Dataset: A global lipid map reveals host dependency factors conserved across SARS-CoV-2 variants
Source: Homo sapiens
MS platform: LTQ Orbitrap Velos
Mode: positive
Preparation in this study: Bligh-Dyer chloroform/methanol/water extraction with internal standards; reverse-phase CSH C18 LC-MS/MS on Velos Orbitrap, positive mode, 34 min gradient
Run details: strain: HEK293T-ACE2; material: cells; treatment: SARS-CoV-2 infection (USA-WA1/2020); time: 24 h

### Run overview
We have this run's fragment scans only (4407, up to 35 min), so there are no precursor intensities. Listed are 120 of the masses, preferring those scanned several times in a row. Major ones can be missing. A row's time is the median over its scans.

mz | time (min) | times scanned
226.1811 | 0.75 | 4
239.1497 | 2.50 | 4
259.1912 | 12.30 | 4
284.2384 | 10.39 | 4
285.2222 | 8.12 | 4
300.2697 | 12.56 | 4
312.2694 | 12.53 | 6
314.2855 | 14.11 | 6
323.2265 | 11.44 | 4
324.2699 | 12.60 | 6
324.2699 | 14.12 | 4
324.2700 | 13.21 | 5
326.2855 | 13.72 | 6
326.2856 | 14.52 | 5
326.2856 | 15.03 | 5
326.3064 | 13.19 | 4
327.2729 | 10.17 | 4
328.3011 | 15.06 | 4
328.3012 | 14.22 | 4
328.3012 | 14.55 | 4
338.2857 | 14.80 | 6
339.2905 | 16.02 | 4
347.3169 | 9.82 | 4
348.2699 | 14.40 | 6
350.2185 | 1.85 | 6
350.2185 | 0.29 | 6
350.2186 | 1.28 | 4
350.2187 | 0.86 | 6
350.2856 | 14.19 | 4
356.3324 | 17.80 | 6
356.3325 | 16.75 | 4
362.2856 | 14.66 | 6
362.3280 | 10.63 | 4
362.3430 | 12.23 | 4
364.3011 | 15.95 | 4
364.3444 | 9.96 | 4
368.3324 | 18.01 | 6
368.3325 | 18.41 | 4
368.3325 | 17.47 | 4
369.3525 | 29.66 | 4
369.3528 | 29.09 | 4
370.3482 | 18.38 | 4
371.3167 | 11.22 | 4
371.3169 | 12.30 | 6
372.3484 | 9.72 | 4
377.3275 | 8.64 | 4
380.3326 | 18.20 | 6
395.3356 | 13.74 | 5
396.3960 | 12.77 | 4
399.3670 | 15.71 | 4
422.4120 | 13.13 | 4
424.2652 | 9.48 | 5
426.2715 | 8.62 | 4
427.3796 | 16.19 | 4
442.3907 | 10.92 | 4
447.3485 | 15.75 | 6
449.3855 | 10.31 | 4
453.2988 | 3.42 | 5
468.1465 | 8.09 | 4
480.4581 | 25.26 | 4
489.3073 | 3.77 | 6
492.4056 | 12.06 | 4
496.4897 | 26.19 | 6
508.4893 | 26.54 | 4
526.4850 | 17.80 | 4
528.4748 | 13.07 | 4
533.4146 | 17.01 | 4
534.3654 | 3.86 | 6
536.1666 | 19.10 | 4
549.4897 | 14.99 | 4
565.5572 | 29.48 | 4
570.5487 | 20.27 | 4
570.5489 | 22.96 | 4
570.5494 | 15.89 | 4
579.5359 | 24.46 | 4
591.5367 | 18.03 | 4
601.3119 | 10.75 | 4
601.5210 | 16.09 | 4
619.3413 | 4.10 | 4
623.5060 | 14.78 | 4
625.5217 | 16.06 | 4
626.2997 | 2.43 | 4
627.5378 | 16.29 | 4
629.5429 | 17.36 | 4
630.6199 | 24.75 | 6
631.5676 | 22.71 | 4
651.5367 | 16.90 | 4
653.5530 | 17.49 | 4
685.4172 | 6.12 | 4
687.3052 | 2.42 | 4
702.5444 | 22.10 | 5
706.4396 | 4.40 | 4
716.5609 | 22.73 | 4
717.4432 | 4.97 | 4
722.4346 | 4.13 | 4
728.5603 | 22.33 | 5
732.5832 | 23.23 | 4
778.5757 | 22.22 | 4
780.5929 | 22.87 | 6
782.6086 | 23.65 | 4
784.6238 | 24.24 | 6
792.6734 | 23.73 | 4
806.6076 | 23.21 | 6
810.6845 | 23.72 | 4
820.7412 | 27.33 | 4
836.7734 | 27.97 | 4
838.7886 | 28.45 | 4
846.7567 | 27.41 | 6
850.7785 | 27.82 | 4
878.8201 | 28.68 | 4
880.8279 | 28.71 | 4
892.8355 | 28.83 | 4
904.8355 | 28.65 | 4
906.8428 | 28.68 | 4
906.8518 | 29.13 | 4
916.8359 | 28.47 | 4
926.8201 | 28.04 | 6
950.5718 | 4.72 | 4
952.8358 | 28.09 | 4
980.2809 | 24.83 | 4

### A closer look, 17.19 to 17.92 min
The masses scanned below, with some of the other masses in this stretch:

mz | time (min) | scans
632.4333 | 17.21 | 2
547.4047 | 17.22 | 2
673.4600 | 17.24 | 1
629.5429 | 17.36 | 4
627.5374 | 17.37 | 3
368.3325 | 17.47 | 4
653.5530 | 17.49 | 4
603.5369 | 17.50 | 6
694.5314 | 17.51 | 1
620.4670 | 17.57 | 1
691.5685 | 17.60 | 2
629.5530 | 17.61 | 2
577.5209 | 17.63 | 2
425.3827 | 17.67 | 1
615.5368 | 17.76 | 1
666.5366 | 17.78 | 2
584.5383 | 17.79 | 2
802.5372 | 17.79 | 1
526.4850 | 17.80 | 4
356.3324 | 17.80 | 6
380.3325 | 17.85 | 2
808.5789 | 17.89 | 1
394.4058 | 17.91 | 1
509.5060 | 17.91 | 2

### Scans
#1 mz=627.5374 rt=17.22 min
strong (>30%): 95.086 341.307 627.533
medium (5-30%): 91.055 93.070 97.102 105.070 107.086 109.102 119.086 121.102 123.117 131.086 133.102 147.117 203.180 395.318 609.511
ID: Formula candidates: C41H71O4+ 0.79. The first would be C41H70O4 as [M+H]+. Under C41H71O4+: peaks explained: 395.318 C24H43O4+, 341.307 C21H41O3+, 203.180 C15H23+, 147.117 C11H15+, 133.102 C10H13+, 131.086 C10H11+, 123.117 C9H15+, 121.102 C9H13+, 119.086 C9H11+, 109.102 C8H13+, 107.086 C8H11+, 105.070 C8H9+, 97.102 C7H13+, 95.086 C7H11+, 93.070 C7H9+, 91.055 C7H7+.

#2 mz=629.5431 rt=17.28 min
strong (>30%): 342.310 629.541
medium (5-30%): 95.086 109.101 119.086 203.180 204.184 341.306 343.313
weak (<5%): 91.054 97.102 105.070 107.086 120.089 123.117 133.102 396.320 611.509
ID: Fragments with one fitting formula: 133.102 C10H13+, 123.117 C9H15+, 119.086 C9H11+, 109.101 C8H13+, 107.086 C8H11+, 105.070 C8H9+, 97.102 C7H13+, 95.086 C7H11+, 91.054 C7H7+.

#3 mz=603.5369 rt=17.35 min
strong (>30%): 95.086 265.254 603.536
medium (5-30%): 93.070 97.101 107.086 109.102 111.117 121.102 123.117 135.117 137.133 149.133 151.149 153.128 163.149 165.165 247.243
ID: Ion C39H71O4+, likely [M+H-H2O]+ of C39H72O5; structure open. Confidence 0.96. Class: Glycerolipids.
Peak assignments: 603.536: C39H71O4+ precursor; 265.254: C18H33O+; 247.243: C18H31+; 165.165: C12H21+; 163.149: C12H19+; 153.128: C10H17O+; 151.149: C11H19+; 149.133: C11H17+; 137.133: C10H17+; 135.117: C10H15+; 123.117: C9H15+; 121.102: C9H13+; 111.117: C8H15+; 109.102: C8H13+; 107.086: C8H11+; 97.101: C7H13+; 95.086: C7H11+; 93.070: C7H9+

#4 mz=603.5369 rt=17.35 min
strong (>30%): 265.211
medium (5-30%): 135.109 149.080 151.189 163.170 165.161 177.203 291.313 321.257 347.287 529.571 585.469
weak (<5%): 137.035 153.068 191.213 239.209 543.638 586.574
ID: Tentative composition C39H71O4+. Some main peaks are unassigned, so the spectrum may be mixed.

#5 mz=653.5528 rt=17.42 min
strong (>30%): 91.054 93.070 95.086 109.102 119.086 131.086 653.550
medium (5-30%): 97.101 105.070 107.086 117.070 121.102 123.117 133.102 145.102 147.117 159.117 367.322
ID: Composition C43H73O4+; not identified further. Confidence 0.98. Class: Glycerolipids.
Peak assignments: 653.550: C43H73O4+ precursor; 367.322: C23H43O3+; 159.117: C12H15+; 147.117: C11H15+; 145.102: C11H13+; 133.102: C10H13+; 131.086: C10H11+; 123.117: C9H15+; 121.102: C9H13+; 119.086: C9H11+; 117.070: C9H9+; 109.102: C8H13+; 107.086: C8H11+; 105.070: C8H9+; 97.101: C7H13+; 95.086: C7H11+; 93.070: C7H9+; 91.054: C7H7+

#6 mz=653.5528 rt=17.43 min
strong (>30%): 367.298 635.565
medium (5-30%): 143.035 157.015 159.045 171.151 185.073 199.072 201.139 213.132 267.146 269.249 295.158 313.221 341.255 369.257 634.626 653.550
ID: Composition C43H73O4+; not identified further. This scan alone may not settle the call.

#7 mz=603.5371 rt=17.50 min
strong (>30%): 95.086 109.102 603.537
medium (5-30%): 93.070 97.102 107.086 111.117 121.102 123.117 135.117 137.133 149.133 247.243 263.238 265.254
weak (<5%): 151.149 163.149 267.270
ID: Ion C39H71O4+, likely [M+H-H2O]+ of C39H72O5; structure open. Confidence 0.91. Class: Glycerolipids.
Peak assignments: 603.537: C39H71O4+ precursor; 267.270: C18H35O+; 265.254: C18H33O+; 263.238: C18H31O+; 247.243: C18H31+; 163.149: C12H19+; 151.149: C11H19+; 149.133: C11H17+; 137.133: C10H17+; 135.117: C10H15+; 123.117: C9H15+; 121.102: C9H13+; 111.117: C8H15+; 109.102: C8H13+; 107.086: C8H11+; 97.102: C7H13+; 95.086: C7H11+; 93.070: C7H9+

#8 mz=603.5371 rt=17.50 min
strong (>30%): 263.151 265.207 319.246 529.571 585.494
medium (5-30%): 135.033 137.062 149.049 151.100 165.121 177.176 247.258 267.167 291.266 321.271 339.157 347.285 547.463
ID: Tentative composition C39H71O4+. This scan alone may not settle the call. Some main peaks are unassigned, so the spectrum may be mixed.

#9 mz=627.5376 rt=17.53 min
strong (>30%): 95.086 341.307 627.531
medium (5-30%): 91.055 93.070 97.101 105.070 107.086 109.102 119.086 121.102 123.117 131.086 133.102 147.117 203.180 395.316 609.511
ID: Formula candidates: C41H71O4+ 0.62. The first would be C41H70O4 as [M+H]+. Under C41H71O4+: fragment formulas: 395.316 C24H43O4+, 341.307 C21H41O3+, 203.180 C15H23+, 147.117 C11H15+, 133.102 C10H13+, 131.086 C10H11+, 123.117 C9H15+, 121.102 C9H13+, 119.086 C9H11+, 109.102 C8H13+, 107.086 C8H11+, 105.070 C8H9+, 97.101 C7H13+, 95.086 C7H11+, 93.070 C7H9+, 91.055 C7H7+.

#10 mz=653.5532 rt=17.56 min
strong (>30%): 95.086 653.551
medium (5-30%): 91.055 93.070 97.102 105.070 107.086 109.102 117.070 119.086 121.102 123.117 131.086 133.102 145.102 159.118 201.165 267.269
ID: Composition C43H73O4+; not identified further. Confidence 0.98. Class: Glycerolipids.
Peak assignments: 653.551: C43H73O4+ precursor; 267.269: C18H35O+; 201.165: C15H21+; 159.118: C12H15+; 145.102: C11H13+; 133.102: C10H13+; 131.086: C10H11+; 123.117: C9H15+; 121.102: C9H13+; 119.086: C9H11+; 117.070: C9H9+; 109.102: C8H13+; 107.086: C8H11+; 105.070: C8H9+; 97.102: C7H13+; 95.086: C7H11+; 93.070: C7H9+; 91.055: C7H7+

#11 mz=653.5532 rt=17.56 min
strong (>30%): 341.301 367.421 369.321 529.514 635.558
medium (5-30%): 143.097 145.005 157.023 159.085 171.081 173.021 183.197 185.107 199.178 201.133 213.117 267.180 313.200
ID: Composition C43H73O4+; not identified further. This scan alone may not settle the call. Some main peaks are unassigned, so the spectrum may be mixed.

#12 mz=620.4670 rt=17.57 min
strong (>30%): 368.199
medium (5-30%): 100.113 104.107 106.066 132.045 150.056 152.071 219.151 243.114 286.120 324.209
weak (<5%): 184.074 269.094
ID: Tentative composition C40H62NO4+. This scan alone may not settle the call. Confidence 0.58.
Peak assignments: 368.199: C23H28O4+•; 286.120: C17H18O4+•; 152.071: C8H10NO2+; 150.056: C8H8NO2+

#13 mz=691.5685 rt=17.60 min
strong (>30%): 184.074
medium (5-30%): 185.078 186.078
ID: Tentative composition C38H78N2O6P+. The selected precursor is its M+2 isotope peak. Confidence 0.84.

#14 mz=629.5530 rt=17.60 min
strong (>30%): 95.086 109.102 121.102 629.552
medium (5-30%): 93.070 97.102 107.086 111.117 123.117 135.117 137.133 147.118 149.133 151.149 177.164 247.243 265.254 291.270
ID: Tentative composition C41H73O4+.
Peak assignments: 629.552: C41H73O4+ precursor; 291.270: C20H35O+; 265.254: C18H33O+; 247.243: C18H31+; 177.164: C13H21+; 151.149: C11H19+; 149.133: C11H17+; 147.118: C11H15+; 137.133: C10H17+; 135.117: C10H15+; 123.117: C9H15+; 121.102: C9H13+; 111.117: C8H15+; 109.102: C8H13+; 107.086: C8H11+; 97.102: C7H13+; 95.086: C7H11+; 93.070: C7H9+

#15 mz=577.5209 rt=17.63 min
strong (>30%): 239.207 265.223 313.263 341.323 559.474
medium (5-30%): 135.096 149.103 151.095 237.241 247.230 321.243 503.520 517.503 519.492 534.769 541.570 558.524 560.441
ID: Composition C37H69O4+; not identified further. This scan alone may not settle the call. Some main peaks are unassigned, so the spectrum may be mixed.

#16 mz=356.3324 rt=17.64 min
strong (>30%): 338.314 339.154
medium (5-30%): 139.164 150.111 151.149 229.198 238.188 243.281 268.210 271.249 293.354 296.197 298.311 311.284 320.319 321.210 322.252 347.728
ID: Fragments with one fitting formula: 151.149 C11H19+.

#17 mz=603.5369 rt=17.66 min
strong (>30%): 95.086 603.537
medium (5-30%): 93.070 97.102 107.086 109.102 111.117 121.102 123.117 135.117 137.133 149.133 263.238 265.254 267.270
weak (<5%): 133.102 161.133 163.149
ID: Ion C39H71O4+, likely [M+H-H2O]+ of C39H72O5; structure open. Confidence 0.92. Class: Glycerolipids.
Peak assignments: 603.537: C39H71O4+ precursor; 267.270: C18H35O+; 265.254: C18H33O+; 263.238: C18H31O+; 163.149: C12H19+; 161.133: C12H17+; 149.133: C11H17+; 137.133: C10H17+; 135.117: C10H15+; 133.102: C10H13+; 123.117: C9H15+; 121.102: C9H13+; 111.117: C8H15+; 109.102: C8H13+; 107.086: C8H11+; 97.102: C7H13+; 95.086: C7H11+; 93.070: C7H9+

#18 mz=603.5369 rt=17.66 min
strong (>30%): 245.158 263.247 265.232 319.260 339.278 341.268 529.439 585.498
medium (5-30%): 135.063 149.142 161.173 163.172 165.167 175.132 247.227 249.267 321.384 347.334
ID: Tentative composition C39H71O4+. Some main peaks are unassigned, so the spectrum may be mixed.

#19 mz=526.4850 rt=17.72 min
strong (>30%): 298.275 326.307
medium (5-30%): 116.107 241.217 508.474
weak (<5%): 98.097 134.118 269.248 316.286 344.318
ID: Composition C32H64NO4+; not identified further. Confidence 1.00. Class: Fatty Acyls.
Peak assignments: 508.474: C32H62NO3+ (H2O lost); 326.307: C20H40NO2+; 316.286: C18H38NO3+; 298.275: C18H36NO2+; 269.248: C17H33O2+; 241.217: C15H29O2+; 116.107: C6H14NO+

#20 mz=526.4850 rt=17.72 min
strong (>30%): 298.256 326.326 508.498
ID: Composition C32H64NO4+; not identified further. This scan alone may not settle the call. Some main peaks are unassigned, so the spectrum may be mixed.

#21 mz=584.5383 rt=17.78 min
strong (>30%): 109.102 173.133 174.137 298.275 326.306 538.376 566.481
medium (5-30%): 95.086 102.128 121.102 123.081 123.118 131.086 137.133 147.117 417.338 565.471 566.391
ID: Fragments with one fitting formula: 173.133 C13H17+, 147.117 C11H15+, 137.133 C10H17+, 131.086 C10H11+, 123.118 C9H15+, 123.081 C8H11O+, 121.102 C9H13+, 109.102 C8H13+, 102.128 C6H16N+, 95.086 C7H11+.

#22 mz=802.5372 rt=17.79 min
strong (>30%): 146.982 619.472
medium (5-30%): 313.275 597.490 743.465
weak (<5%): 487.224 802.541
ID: Ion C44H78NNaO8P+, likely [M+Na]+ of C44H78NO8P; structure open. Confidence 0.99. Class: Glycerophospholipids.
Peak assignments: 802.541: C44H78NNaO8P+ precursor; 743.465: C41H69NaO8P+ (C3H9N lost); 487.224: C25H37NaO6P+; 313.275: C19H37O3+; 146.982: C2H5NaO4P+

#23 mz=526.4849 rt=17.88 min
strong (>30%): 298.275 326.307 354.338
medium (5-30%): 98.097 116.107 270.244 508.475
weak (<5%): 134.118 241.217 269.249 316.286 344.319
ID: Composition C32H64NO4+; not identified further. Confidence 1.00. Class: Fatty Acyls.
Peak assignments: 508.475: C32H62NO3+ (H2O lost); 354.338: C22H44NO2+; 326.307: C20H40NO2+; 298.275: C18H36NO2+; 270.244: C16H32NO2+; 116.107: C6H14NO+; 98.097: C6H12N+

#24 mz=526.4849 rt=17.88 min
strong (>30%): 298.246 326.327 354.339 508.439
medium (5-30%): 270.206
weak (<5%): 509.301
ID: Composition C32H64NO4+; not identified further. This scan alone may not settle the call. Some main peaks are unassigned, so the spectrum may be mixed.

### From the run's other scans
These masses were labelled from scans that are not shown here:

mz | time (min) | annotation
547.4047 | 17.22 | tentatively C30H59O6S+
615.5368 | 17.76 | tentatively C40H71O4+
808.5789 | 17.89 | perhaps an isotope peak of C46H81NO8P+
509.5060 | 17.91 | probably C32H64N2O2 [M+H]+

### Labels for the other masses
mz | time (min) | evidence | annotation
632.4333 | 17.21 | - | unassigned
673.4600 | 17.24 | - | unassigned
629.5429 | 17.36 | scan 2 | unassigned
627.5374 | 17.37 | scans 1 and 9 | unassigned
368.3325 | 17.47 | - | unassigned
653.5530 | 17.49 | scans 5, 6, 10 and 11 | C43H73O4+
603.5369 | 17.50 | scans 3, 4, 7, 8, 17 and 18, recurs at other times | probably C39H72O5 [M+H-H2O]+ (perhaps background, or a peak's tail)
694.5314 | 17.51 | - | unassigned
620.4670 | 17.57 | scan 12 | tentatively C40H62NO4+
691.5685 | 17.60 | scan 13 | perhaps an isotope peak of C38H78N2O6P+
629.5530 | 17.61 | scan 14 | tentatively C41H73O4+
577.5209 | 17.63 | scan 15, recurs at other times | probably C37H69O4+ (the spectrum may be mixed) (perhaps background, or a peak's tail)
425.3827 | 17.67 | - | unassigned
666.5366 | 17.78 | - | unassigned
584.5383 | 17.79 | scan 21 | unassigned
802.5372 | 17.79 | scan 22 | probably C44H78NO8P [M+Na]+
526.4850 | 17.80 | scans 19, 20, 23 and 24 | C32H64NO4+
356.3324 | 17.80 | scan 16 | unassigned
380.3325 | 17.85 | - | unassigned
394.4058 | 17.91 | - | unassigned